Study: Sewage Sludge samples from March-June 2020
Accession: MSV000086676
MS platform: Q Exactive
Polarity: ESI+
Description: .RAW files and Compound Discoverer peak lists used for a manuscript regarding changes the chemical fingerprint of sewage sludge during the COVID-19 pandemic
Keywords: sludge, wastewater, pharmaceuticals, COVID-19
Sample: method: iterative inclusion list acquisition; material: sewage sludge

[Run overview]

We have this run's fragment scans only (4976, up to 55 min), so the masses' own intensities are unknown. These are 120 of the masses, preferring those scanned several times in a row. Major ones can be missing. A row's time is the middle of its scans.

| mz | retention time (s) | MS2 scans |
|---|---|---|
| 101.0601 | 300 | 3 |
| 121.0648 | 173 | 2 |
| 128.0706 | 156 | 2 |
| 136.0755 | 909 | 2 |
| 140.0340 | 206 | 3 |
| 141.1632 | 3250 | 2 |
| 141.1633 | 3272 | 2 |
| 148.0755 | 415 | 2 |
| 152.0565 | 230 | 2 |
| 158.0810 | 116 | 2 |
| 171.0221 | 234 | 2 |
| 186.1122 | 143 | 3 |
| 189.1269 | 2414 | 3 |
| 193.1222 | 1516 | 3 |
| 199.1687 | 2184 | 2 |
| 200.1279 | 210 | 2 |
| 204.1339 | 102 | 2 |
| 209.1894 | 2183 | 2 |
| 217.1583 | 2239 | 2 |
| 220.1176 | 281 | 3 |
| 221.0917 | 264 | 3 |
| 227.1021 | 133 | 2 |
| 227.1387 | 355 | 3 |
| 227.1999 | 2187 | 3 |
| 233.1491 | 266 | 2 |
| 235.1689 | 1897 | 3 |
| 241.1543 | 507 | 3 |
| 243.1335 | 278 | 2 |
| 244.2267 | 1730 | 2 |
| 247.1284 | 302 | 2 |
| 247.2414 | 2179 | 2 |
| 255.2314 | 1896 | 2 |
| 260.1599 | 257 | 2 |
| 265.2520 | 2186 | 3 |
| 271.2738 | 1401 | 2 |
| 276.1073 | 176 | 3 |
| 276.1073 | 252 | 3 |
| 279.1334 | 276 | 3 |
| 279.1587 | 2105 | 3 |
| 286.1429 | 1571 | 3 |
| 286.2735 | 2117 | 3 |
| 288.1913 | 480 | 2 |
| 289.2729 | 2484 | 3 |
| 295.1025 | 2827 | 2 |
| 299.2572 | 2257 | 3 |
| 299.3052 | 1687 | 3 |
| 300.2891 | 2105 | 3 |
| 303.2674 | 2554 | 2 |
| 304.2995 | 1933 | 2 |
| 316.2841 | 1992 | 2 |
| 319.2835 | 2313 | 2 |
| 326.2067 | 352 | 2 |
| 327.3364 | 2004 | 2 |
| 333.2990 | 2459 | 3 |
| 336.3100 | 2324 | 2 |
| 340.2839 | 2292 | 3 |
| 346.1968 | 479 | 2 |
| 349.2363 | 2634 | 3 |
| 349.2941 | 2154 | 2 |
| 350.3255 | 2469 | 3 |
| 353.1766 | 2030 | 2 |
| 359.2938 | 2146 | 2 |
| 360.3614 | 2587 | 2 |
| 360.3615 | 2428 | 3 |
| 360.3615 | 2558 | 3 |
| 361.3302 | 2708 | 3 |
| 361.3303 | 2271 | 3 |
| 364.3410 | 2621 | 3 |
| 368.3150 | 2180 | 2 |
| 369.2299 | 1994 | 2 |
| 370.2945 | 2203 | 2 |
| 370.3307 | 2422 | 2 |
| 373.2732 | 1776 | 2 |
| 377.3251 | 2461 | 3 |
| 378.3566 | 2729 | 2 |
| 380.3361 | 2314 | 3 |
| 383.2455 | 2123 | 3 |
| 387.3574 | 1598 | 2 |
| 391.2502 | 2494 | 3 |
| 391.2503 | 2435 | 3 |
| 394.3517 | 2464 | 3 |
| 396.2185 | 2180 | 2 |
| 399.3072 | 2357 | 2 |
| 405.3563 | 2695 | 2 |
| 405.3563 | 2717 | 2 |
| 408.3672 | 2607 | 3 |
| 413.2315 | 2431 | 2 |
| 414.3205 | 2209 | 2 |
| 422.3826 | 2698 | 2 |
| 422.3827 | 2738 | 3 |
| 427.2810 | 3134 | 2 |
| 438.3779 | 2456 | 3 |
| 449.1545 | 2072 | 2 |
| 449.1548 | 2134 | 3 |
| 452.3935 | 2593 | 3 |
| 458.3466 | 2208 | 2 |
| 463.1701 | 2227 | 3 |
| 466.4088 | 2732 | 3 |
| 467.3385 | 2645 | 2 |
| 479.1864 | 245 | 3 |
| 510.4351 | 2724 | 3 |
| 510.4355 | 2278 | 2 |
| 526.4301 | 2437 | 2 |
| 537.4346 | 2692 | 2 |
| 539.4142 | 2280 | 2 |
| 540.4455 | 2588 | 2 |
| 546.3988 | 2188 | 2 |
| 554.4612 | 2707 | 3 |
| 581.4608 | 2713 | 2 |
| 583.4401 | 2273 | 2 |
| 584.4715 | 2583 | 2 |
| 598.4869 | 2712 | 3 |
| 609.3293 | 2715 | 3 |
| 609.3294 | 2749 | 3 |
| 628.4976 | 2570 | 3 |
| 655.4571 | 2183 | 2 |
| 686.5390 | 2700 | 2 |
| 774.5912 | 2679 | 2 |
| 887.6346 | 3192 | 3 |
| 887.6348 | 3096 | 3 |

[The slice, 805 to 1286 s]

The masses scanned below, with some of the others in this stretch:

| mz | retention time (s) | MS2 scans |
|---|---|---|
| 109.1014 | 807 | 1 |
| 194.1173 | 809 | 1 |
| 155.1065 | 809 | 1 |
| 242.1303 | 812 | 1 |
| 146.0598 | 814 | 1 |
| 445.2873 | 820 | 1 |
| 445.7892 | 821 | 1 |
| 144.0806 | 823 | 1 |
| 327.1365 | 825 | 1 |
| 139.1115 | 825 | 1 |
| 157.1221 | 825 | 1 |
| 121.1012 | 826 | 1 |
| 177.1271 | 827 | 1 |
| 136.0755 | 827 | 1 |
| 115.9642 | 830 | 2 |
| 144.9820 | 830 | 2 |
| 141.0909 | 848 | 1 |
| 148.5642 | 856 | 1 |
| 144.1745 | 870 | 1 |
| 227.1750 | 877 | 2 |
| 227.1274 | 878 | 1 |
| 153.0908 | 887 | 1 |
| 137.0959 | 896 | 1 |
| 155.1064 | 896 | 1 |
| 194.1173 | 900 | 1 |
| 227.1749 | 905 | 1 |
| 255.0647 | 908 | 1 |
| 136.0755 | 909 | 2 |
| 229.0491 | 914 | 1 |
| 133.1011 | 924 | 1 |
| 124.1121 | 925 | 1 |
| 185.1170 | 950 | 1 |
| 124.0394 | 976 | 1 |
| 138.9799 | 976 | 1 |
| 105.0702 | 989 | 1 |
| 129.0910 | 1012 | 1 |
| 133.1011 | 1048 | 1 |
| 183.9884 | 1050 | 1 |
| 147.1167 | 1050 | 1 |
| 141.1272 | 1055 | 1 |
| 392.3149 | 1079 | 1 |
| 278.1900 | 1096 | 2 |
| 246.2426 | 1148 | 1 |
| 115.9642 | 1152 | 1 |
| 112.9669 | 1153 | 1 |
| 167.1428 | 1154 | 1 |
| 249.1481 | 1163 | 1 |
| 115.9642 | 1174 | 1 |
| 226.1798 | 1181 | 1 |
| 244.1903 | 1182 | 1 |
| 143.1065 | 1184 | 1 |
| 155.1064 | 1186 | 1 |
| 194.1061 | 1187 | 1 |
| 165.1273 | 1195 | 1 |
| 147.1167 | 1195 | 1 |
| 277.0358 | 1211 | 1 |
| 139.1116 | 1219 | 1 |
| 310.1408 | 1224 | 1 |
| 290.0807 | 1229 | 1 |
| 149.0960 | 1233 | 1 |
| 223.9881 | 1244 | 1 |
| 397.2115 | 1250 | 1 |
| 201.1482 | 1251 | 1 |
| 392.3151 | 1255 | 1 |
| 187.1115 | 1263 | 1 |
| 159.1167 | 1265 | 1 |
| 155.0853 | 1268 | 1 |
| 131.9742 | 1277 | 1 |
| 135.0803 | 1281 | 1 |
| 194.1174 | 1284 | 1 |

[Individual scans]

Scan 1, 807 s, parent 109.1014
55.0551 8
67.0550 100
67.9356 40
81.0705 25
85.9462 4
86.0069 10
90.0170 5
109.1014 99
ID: The ion is C8H13+. (p = 1.00).
Peaks: m/z 55.0551 C4H7+ loss of C4H6 | m/z 67.0550 C5H7+ loss of C3H6 | m/z 81.0705 C6H9+ loss of C2H4 | m/z 109.1014 precursor

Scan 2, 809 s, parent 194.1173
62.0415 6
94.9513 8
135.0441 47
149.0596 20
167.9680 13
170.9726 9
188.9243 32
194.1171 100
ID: The ion is C11H16NO2+. (p = 0.99).
Peaks: m/z 135.0441 C8H7O2+ loss of C3H9N | m/z 149.0596 C9H9O2+ loss of C2H7N | m/z 194.1171 precursor

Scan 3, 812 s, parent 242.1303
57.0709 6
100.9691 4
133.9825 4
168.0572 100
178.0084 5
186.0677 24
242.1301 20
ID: [M+H]+ of C13H20ClNO: threo-Dihydrobupropion, CC(NC(C)(C)C)C(O)c1cccc(Cl)c1. (p = 0.97). Likely class: Benzene and substituted derivatives.
Chance of each structure for C13H20ClNO [M+H]+: threo-Dihydrobupropion, CC(NC(C)(C)C)C(O)c1cccc(Cl)c1, p=0.97 | not listed, p=0.03
Peaks: m/z 57.0709 C4H9+ (*C(C)(C)C) | m/z 168.0572 C9H11ClN+ loss of C4H10O | m/z 186.0677 C9H13ClNO+ (*NC(C)C(O)c1cccc(Cl)c1) | m/z 242.1301 precursor

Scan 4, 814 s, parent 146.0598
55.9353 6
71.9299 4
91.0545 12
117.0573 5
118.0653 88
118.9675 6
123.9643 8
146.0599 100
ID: The ion is C9H8NO+. (p = 1.00).
Peaks: m/z 91.0545 C7H7+ loss of C2HNO | m/z 118.0653 C8H8N+ loss of CO | m/z 146.0599 precursor

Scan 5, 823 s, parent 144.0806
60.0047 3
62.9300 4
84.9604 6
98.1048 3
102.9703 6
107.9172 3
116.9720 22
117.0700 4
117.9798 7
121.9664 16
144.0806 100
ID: Ion formula probably C10H10N+. The call may need more than this one scan.

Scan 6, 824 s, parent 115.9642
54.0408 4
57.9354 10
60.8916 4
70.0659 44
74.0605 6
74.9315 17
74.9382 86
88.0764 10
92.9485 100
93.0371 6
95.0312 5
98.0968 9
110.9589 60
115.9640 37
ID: Reads as inorganic or metal-containing ion. (p = 0.80)

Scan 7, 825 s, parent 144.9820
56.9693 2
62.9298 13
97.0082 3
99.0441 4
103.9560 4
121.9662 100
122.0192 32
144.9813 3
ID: Reads as inorganic or metal-containing ion. (p = 0.80)

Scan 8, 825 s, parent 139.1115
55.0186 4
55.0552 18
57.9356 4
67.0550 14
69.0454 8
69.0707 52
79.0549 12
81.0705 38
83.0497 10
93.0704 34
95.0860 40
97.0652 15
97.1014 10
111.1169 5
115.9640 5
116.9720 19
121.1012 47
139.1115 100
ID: The ion is C9H15O+. (p = 1.00).
Peaks: m/z 55.0186 C3H3O+ loss of C6H12 | m/z 55.0552 C4H7+ loss of C5H8O | m/z 67.0550 C5H7+ loss of C4H8O | m/z 69.0707 C5H9+ loss of C4H6O | m/z 79.0549 C6H7+ loss of C3H8O | m/z 81.0705 C6H9+ loss of C3H6O | m/z 83.0497 C5H7O+ loss of C4H8 | m/z 93.0704 C7H9+ loss of C2H6O | m/z 95.0860 C7H11+ loss of C2H4O | m/z 97.0652 C6H9O+ loss of C3H6 | m/z 97.1014 C7H13+ loss of C2H2O | m/z 111.1169 C8H15+ loss of CO | m/z 121.1012 C9H13+ loss of H2O | m/z 139.1115 precursor

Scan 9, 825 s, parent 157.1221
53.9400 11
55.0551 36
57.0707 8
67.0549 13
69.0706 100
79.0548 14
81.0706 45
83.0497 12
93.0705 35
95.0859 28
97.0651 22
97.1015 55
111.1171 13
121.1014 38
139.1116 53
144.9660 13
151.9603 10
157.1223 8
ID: C9H17O2+; most likely C9H16O2 as [M+H]+. No structure assigned. (p = 0.91). Likely class: Lactones.
Chance of each structure for C9H16O2 [M+H]+: Delta-nonalactone, CCCCC1CCCC(=O)O1, p=0.14 | -Nonanolactone, CCCCCC1CCC(=O)O1, p=0.14 | 3-Methyl-4-octanolide, CCCCC1OC(=O)CC1C, p=0.05 | 4-Hydroxynonenal, CCCCCC(O)C=CC=O, p=0.03 | not listed, p=0.64
Peaks: m/z 55.0551 C4H7+ loss of C5H10O2 | m/z 57.0707 C4H9+ loss of C5H8O2 | m/z 67.0549 C5H7+ loss of C4H10O2 | m/z 69.0706 C5H9+ loss of C4H8O2 | m/z 79.0548 C6H7+ | m/z 81.0706 C6H9+ loss of C3H8O2 | m/z 83.0497 C5H7O+ loss of C4H10O | m/z 93.0705 C7H9+ | m/z 95.0859 C7H11+ loss of C2H6O2 | m/z 97.0651 C6H9O+ loss of C3H8O | m/z 97.1015 C7H13+ loss of C2H4O2 | m/z 111.1171 C8H15+ loss of CH2O2 | m/z 121.1014 C9H13+ loss of 2 H2O | m/z 139.1116 C9H15O+ loss of H2O | m/z 157.1223 precursor

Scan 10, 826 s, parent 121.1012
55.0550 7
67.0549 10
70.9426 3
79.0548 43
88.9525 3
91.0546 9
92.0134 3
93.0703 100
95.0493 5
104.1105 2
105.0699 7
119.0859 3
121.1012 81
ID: Appears at about the same time as scan 9, and the two masses fit one molecule, C9H16O2, as [M+H]+ there and [M+H-2H2O]+ here. The ion is then C9H13+.
Peaks: m/z 55.0550 C4H7+ loss of C5H6 | m/z 67.0549 C5H7+ loss of C4H6 | m/z 79.0548 C6H7+ loss of C3H6 | m/z 91.0546 C7H7+ loss of C2H6 | m/z 93.0703 C7H9+ loss of C2H4 | m/z 105.0699 C8H9+ loss of CH4 | m/z 121.1012 precursor

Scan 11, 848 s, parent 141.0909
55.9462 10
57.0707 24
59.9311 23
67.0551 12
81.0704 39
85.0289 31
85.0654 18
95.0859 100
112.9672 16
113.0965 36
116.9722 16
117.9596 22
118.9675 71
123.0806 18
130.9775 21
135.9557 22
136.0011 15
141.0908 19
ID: The ion is C8H13O2+. A better scan would help confirm this. (p = 0.98).
Chance of each structure for C8H14O3 [M+H-H2O]+: 4-keto-n-caprylic acid, CCCCC(=O)CCC(=O)O, p=0.29 | not listed, p=0.71
Peaks: m/z 57.0707 C4H9+ loss of C4H4O2 | m/z 67.0551 C5H7+ loss of C3H6O2 | m/z 81.0704 C6H9+ loss of C2H4O2 | m/z 85.0289 C4H5O2+ loss of C4H8 | m/z 85.0654 C5H9O+ loss of C3H4O | m/z 95.0859 C7H11+ loss of CH2O2 | m/z 113.0965 C7H13O+ loss of CO | m/z 123.0806 C8H11O+ loss of H2O | m/z 141.0908 precursor

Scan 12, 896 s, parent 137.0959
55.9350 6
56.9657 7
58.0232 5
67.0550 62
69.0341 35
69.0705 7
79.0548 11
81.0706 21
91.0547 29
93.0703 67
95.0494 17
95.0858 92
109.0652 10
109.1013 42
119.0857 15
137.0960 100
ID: The ion is C9H13O+. (p = 1.00).
Peaks: m/z 67.0550 C5H7+ loss of C4H6O | m/z 69.0341 C4H5O+ loss of C5H8 | m/z 69.0705 C5H9+ loss of C4H4O | m/z 79.0548 C6H7+ loss of C3H6O | m/z 81.0706 C6H9+ loss of C3H4O | m/z 91.0547 C7H7+ loss of C2H6O | m/z 93.0703 C7H9+ loss of C2H4O | m/z 95.0494 C6H7O+ loss of C3H6 | m/z 95.0858 C7H11+ loss of C2H2O | m/z 109.0652 C7H9O+ loss of C2H4 | m/z 109.1013 C8H13+ loss of CO | m/z 119.0857 C9H11+ loss of H2O | m/z 137.0960 precursor

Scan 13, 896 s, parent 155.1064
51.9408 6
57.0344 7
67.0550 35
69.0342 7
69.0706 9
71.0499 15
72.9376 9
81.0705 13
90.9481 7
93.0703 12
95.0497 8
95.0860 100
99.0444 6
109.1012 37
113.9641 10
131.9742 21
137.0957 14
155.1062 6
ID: The ion is C9H15O2+. (p = 0.99).
Chance of each structure: 5-pent-1-enyloxolan-2-one, CCCC=CC1CCC(=O)O1 as [M+H]+, p=0.16 | 6-[(2S)-butan-2-yl]-4-hydroxyoxan-2-one, CCC(C)C1CC(O)CC(=O)O1 as [M+H-H2O]+, p=0.04 | not listed, p=0.80
Peaks: m/z 57.0344 C3H5O+ loss of C6H10O | m/z 67.0550 C5H7+ loss of C4H8O2 | m/z 69.0342 C4H5O+ loss of C5H10O | m/z 69.0706 C5H9+ loss of C4H6O2 | m/z 71.0499 C4H7O+ loss of C5H8O | m/z 81.0705 C6H9+ loss of C3H6O2 | m/z 93.0703 C7H9+ loss of C2H6O2 | m/z 95.0497 C6H7O+ loss of C3H8O | m/z 95.0860 C7H11+ loss of C2H4O2 | m/z 99.0444 C5H7O2+ loss of C4H8 | m/z 109.1012 C8H13+ loss of CH2O2 | m/z 137.0957 C9H13O+ loss of H2O | m/z 155.1062 precursor

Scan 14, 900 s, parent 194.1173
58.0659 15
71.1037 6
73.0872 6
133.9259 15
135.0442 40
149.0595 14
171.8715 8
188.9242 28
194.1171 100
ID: The ion is C11H16NO2+. (p = 0.99).
Chance of each structure for C11H15NO2 [M+H]+: 3,4-Methylenedioxy-N-methylamphetamine (MDMA), CNC(C)Cc1ccc2c(c1)OCO2, p=0.41 | 1,3-Benzodioxolylbutanamine, CCC(N)Cc1ccc2c(c1)OCO2, p=0.07 | Lobivine, CN(C)CCc1ccc2c(c1)OCO2, p=0.06 | 3,4-Methylenedioxyphentermine, CC(C)(N)Cc1ccc2c(c1)OCO2, p=0.04 | not listed, p=0.42
Peaks: m/z 58.0659 C3H8N+ loss of C8H8O2 | m/z 135.0442 C8H7O2+ loss of C3H9N | m/z 149.0595 C9H9O2+ loss of C2H7N | m/z 194.1171 precursor

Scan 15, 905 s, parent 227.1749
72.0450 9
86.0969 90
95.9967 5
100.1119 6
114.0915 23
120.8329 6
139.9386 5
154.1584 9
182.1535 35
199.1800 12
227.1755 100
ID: C12H23N2O2+; most likely C12H22N2O2 as [M+H]+. No structure assigned. (p = 0.97). Likely class: Carboxylic acids and derivatives.
Chance of each structure for C12H22N2O2 [M+H]+: Cyclo(L-leucyl-leucyl), CC(C)CC1NC(=O)C(CC(C)C)NC1=O, p=0.51 | Cyclo-(Leu-Ile), CCC(C)C1N=C(O)C(CC(C)C)N=C1O, p=0.04 | not listed, p=0.45
Peaks: m/z 72.0450 C3H6NO+ loss of C9H17NO | m/z 86.0969 C5H12N+ loss of C7H11NO2 | m/z 100.1119 C6H14N+ loss of C6H9NO2 | m/z 114.0915 C6H12NO+ loss of C6H11NO | m/z 182.1535 C11H20NO+ loss of CH3NO | m/z 199.1800 C11H23N2O+ loss of CO | m/z 227.1755 precursor

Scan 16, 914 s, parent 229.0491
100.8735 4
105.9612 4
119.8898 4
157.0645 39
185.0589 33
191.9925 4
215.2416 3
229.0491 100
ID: C13H9O4+; most likely C13H8O4 as [M+H]+. No structure assigned. (p = 0.95).
Chance of each structure for C13H8O4 [M+H]+: Urolithin, O=c1oc2cc(O)ccc2c2ccc(O)cc12, p=0.46 | 8,9-dihydroxybenzo[c]chromen-6-one, O=c1oc2ccccc2c2cc(O)c(O)cc12, p=0.03 | not listed, p=0.51
Peaks: m/z 157.0645 C11H9O+ loss of C2O3 | m/z 229.0491 precursor

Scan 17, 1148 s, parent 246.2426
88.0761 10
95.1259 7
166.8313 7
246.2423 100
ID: The ion is C14H32NO2+.

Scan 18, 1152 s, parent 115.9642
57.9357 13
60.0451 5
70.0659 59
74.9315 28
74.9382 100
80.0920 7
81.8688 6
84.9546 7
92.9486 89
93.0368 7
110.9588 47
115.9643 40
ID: Reads as inorganic or metal-containing ion. (p = 0.80)

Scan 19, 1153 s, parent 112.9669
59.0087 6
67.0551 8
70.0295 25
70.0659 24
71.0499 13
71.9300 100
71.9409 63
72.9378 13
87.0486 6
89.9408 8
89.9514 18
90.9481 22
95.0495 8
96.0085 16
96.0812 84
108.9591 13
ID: Reads as inorganic or metal-containing ion. A better scan would help confirm this. (p = 0.78)

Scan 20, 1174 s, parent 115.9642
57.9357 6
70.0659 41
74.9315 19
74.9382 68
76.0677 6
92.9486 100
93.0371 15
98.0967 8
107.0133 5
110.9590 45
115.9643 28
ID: Reads as inorganic or metal-containing ion. (p = 0.80)

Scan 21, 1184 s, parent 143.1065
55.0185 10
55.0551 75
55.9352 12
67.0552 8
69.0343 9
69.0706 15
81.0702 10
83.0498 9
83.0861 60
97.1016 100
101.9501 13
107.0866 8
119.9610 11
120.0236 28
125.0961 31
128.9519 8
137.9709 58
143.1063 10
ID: [M+H]+ of C8H14O2; best candidate, uncertain: gamma-Octanolactone, CCCCC1CCC(=O)O1. (p = 0.51). Likely class: Lactones.
Chance of each structure for C8H14O2 [M+H]+: gamma-Octanolactone, CCCCC1CCC(=O)O1, p=0.51 | CCCC1CCCC(=O)O1, p=0.17 | not listed, p=0.32
Peaks: m/z 55.0185 C3H3O+ loss of C5H12O | m/z 55.0551 C4H7+ loss of C4H8O2 | m/z 67.0552 C5H7+ loss of C3H8O2 | m/z 69.0343 C4H5O+ loss of C4H10O | m/z 69.0706 C5H9+ loss of C3H6O2 | m/z 81.0702 C6H9+ loss of C2H6O2 | m/z 83.0498 C5H7O+ loss of C3H8O | m/z 83.0861 C6H11+ loss of C2H4O2 | m/z 97.1016 C7H13+ loss of CH2O2 | m/z 107.0866 C8H11+ loss of 2 H2O | m/z 125.0961 C8H13O+ loss of H2O | m/z 143.1063 precursor

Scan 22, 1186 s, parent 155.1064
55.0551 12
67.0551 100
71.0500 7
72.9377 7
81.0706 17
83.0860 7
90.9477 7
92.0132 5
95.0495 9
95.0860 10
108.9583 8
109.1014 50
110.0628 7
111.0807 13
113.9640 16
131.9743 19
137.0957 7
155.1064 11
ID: C9H15O2+; most likely C9H14O2 as [M+H]+. No structure assigned. (p = 0.90).
Peaks: m/z 55.0551 C4H7+ loss of C5H8O2 | m/z 67.0551 C5H7+ loss of C4H8O2 | m/z 71.0500 C4H7O+ loss of C5H8O | m/z 81.0706 C6H9+ loss of C3H6O2 | m/z 83.0860 C6H11+ loss of C3H4O2 | m/z 95.0495 C6H7O+ loss of C3H8O | m/z 95.0860 C7H11+ loss of C2H4O2 | m/z 109.1014 C8H13+ loss of CH2O2 | m/z 111.0807 C7H11O+ loss of C2H4O | m/z 137.0957 C9H13O+ loss of H2O | m/z 155.1064 precursor

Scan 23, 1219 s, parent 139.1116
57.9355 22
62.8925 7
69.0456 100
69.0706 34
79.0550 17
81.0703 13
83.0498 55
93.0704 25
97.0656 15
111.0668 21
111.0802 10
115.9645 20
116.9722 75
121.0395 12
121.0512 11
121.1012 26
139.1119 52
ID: The ion is C9H15O+.

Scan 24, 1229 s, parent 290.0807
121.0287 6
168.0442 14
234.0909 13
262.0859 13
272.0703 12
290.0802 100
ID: C18H12NO3+; most likely C18H11NO3 as [M+H]+. No structure assigned.

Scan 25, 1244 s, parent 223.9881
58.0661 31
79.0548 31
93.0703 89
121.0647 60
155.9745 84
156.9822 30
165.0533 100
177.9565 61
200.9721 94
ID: Reads as inorganic or metal-containing ion. A better scan would help confirm this. (p = 0.78)

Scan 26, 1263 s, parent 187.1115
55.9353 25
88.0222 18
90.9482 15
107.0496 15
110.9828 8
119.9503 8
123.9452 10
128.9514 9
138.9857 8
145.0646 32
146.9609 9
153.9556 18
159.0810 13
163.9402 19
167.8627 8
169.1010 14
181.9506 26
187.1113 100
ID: Ion formula probably C13H15O+. The call may need more than this one scan.

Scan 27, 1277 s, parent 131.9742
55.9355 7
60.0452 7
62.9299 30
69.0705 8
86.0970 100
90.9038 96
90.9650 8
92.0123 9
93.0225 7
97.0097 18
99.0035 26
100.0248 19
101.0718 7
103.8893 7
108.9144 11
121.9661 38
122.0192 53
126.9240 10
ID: Not annotated.

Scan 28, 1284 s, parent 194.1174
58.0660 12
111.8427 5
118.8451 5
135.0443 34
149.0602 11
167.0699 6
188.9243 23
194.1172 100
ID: [M]+ of C11H16NO2; best candidate, uncertain: (4-carboxyphenyl)methyl-trimethylazanium, C[N+](C)(C)Cc1ccc(C(=O)O)cc1. (p = 0.64).
Chance of each structure for C11H16NO2 [M]+: (4-carboxyphenyl)methyl-trimethylazanium, C[N+](C)(C)Cc1ccc(C(=O)O)cc1, p=0.64 | (3-carboxyphenyl)methyl-trimethylazanium, C[N+](C)(C)Cc1cccc(C(=O)O)c1, p=0.03 | not listed, p=0.33
Peaks: m/z 58.0660 C3H8N+ loss of C8H8O2 | m/z 135.0443 C8H7O2+ loss of C3H9N | m/z 149.0602 C9H9O2+ loss of C2H7N | m/z 194.1172 precursor

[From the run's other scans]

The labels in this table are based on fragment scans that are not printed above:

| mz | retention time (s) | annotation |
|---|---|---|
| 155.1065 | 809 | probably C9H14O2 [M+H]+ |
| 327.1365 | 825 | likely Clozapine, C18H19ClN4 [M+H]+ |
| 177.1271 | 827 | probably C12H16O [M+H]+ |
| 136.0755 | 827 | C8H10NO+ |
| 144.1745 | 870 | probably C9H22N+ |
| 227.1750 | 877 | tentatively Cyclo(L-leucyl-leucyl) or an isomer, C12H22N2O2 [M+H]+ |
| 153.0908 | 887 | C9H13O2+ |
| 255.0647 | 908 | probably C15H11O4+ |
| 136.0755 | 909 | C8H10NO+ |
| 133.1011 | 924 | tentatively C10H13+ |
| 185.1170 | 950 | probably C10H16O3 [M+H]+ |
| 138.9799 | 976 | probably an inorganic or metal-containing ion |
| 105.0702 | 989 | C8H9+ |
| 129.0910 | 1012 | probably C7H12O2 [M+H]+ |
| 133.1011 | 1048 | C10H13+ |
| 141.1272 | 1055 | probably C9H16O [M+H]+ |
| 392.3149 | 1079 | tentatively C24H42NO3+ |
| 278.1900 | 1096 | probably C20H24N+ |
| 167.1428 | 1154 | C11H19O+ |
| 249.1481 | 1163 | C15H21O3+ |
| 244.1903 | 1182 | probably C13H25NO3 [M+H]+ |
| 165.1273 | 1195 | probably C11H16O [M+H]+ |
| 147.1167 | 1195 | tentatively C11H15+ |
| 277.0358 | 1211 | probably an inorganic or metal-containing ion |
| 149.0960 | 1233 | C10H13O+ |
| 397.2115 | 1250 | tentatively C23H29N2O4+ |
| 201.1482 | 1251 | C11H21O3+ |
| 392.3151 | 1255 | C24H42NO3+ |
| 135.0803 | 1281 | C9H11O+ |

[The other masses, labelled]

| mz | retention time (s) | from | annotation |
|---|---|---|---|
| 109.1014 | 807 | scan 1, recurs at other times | C8H13+ (perhaps background, or a peak's tail) |
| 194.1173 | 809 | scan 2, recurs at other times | C11H16NO2+ (perhaps background, or a peak's tail) |
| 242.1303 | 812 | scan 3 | threo-Dihydrobupropion, C13H20ClNO [M+H]+ |
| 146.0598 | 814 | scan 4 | C9H8NO+ |
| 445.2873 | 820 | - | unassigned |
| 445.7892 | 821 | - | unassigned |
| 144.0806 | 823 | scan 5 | tentatively C10H10N+ |
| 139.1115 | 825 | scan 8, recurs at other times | C9H15O+ (perhaps background, or a peak's tail) |
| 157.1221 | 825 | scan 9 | probably C9H16O2 [M+H]+ |
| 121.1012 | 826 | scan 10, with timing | probably [M+H-2H2O]+ of the molecule that gives 157.1221 (C9H16O2) |
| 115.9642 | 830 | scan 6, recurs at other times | probably an inorganic or metal-containing ion (perhaps background, or a peak's tail) |
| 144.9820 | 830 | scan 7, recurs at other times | probably an inorganic or metal-containing ion (perhaps background, or a peak's tail) |
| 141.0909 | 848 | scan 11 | probably C8H13O2+ |
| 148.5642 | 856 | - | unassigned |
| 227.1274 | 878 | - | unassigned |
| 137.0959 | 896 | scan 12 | C9H13O+ |
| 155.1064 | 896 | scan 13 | C9H15O2+ |
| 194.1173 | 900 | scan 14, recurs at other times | C11H16NO2+ (perhaps background, or a peak's tail) |
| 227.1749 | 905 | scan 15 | probably C12H22N2O2 [M+H]+ |
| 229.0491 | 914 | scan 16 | probably C13H8O4 [M+H]+ |
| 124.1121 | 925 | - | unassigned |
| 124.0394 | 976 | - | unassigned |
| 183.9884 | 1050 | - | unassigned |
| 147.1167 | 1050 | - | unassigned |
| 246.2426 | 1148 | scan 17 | probably C14H32NO2+ |
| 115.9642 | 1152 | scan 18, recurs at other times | probably an inorganic or metal-containing ion (perhaps background, or a peak's tail) |
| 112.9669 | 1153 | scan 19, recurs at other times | probably an inorganic or metal-containing ion (perhaps background, or a peak's tail) |
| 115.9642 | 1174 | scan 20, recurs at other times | probably an inorganic or metal-containing ion (perhaps background, or a peak's tail) |
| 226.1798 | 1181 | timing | probably [M+H-H2O]+ of the molecule that gives 244.1903 (C13H25NO3) |
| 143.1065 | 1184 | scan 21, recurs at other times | tentatively gamma-Octanolactone, C8H14O2 [M+H]+ (perhaps background, or a peak's tail) |
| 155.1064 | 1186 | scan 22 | probably C9H14O2 [M+H]+ |
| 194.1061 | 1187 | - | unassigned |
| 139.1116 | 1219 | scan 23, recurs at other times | probably C9H15O+ (perhaps background, or a peak's tail) |
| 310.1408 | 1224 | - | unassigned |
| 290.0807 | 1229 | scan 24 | probably C18H11NO3 [M+H]+ |
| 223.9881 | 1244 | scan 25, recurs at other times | probably an inorganic or metal-containing ion (perhaps background, or a peak's tail) |
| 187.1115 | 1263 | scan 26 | tentatively C13H15O+ |
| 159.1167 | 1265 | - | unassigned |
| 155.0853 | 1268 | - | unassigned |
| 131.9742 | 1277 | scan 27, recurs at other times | unassigned (perhaps background, or a peak's tail) |
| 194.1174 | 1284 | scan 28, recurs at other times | tentatively (4-carboxyphenyl)methyl-trimethylazanium, C11H16NO2 [M]+, usually a lab contaminant (perhaps background, or a peak's tail) |

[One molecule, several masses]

- At 825 s, 2 masses probably come from one molecule, C9H16O2: 157.1221 [M+H]+ and 121.1012 [M+H-2H2O]+.
- At 1182 s, 2 masses probably come from one molecule, C13H25NO3: 244.1903 [M+H]+ and 226.1798 [M+H-H2O]+.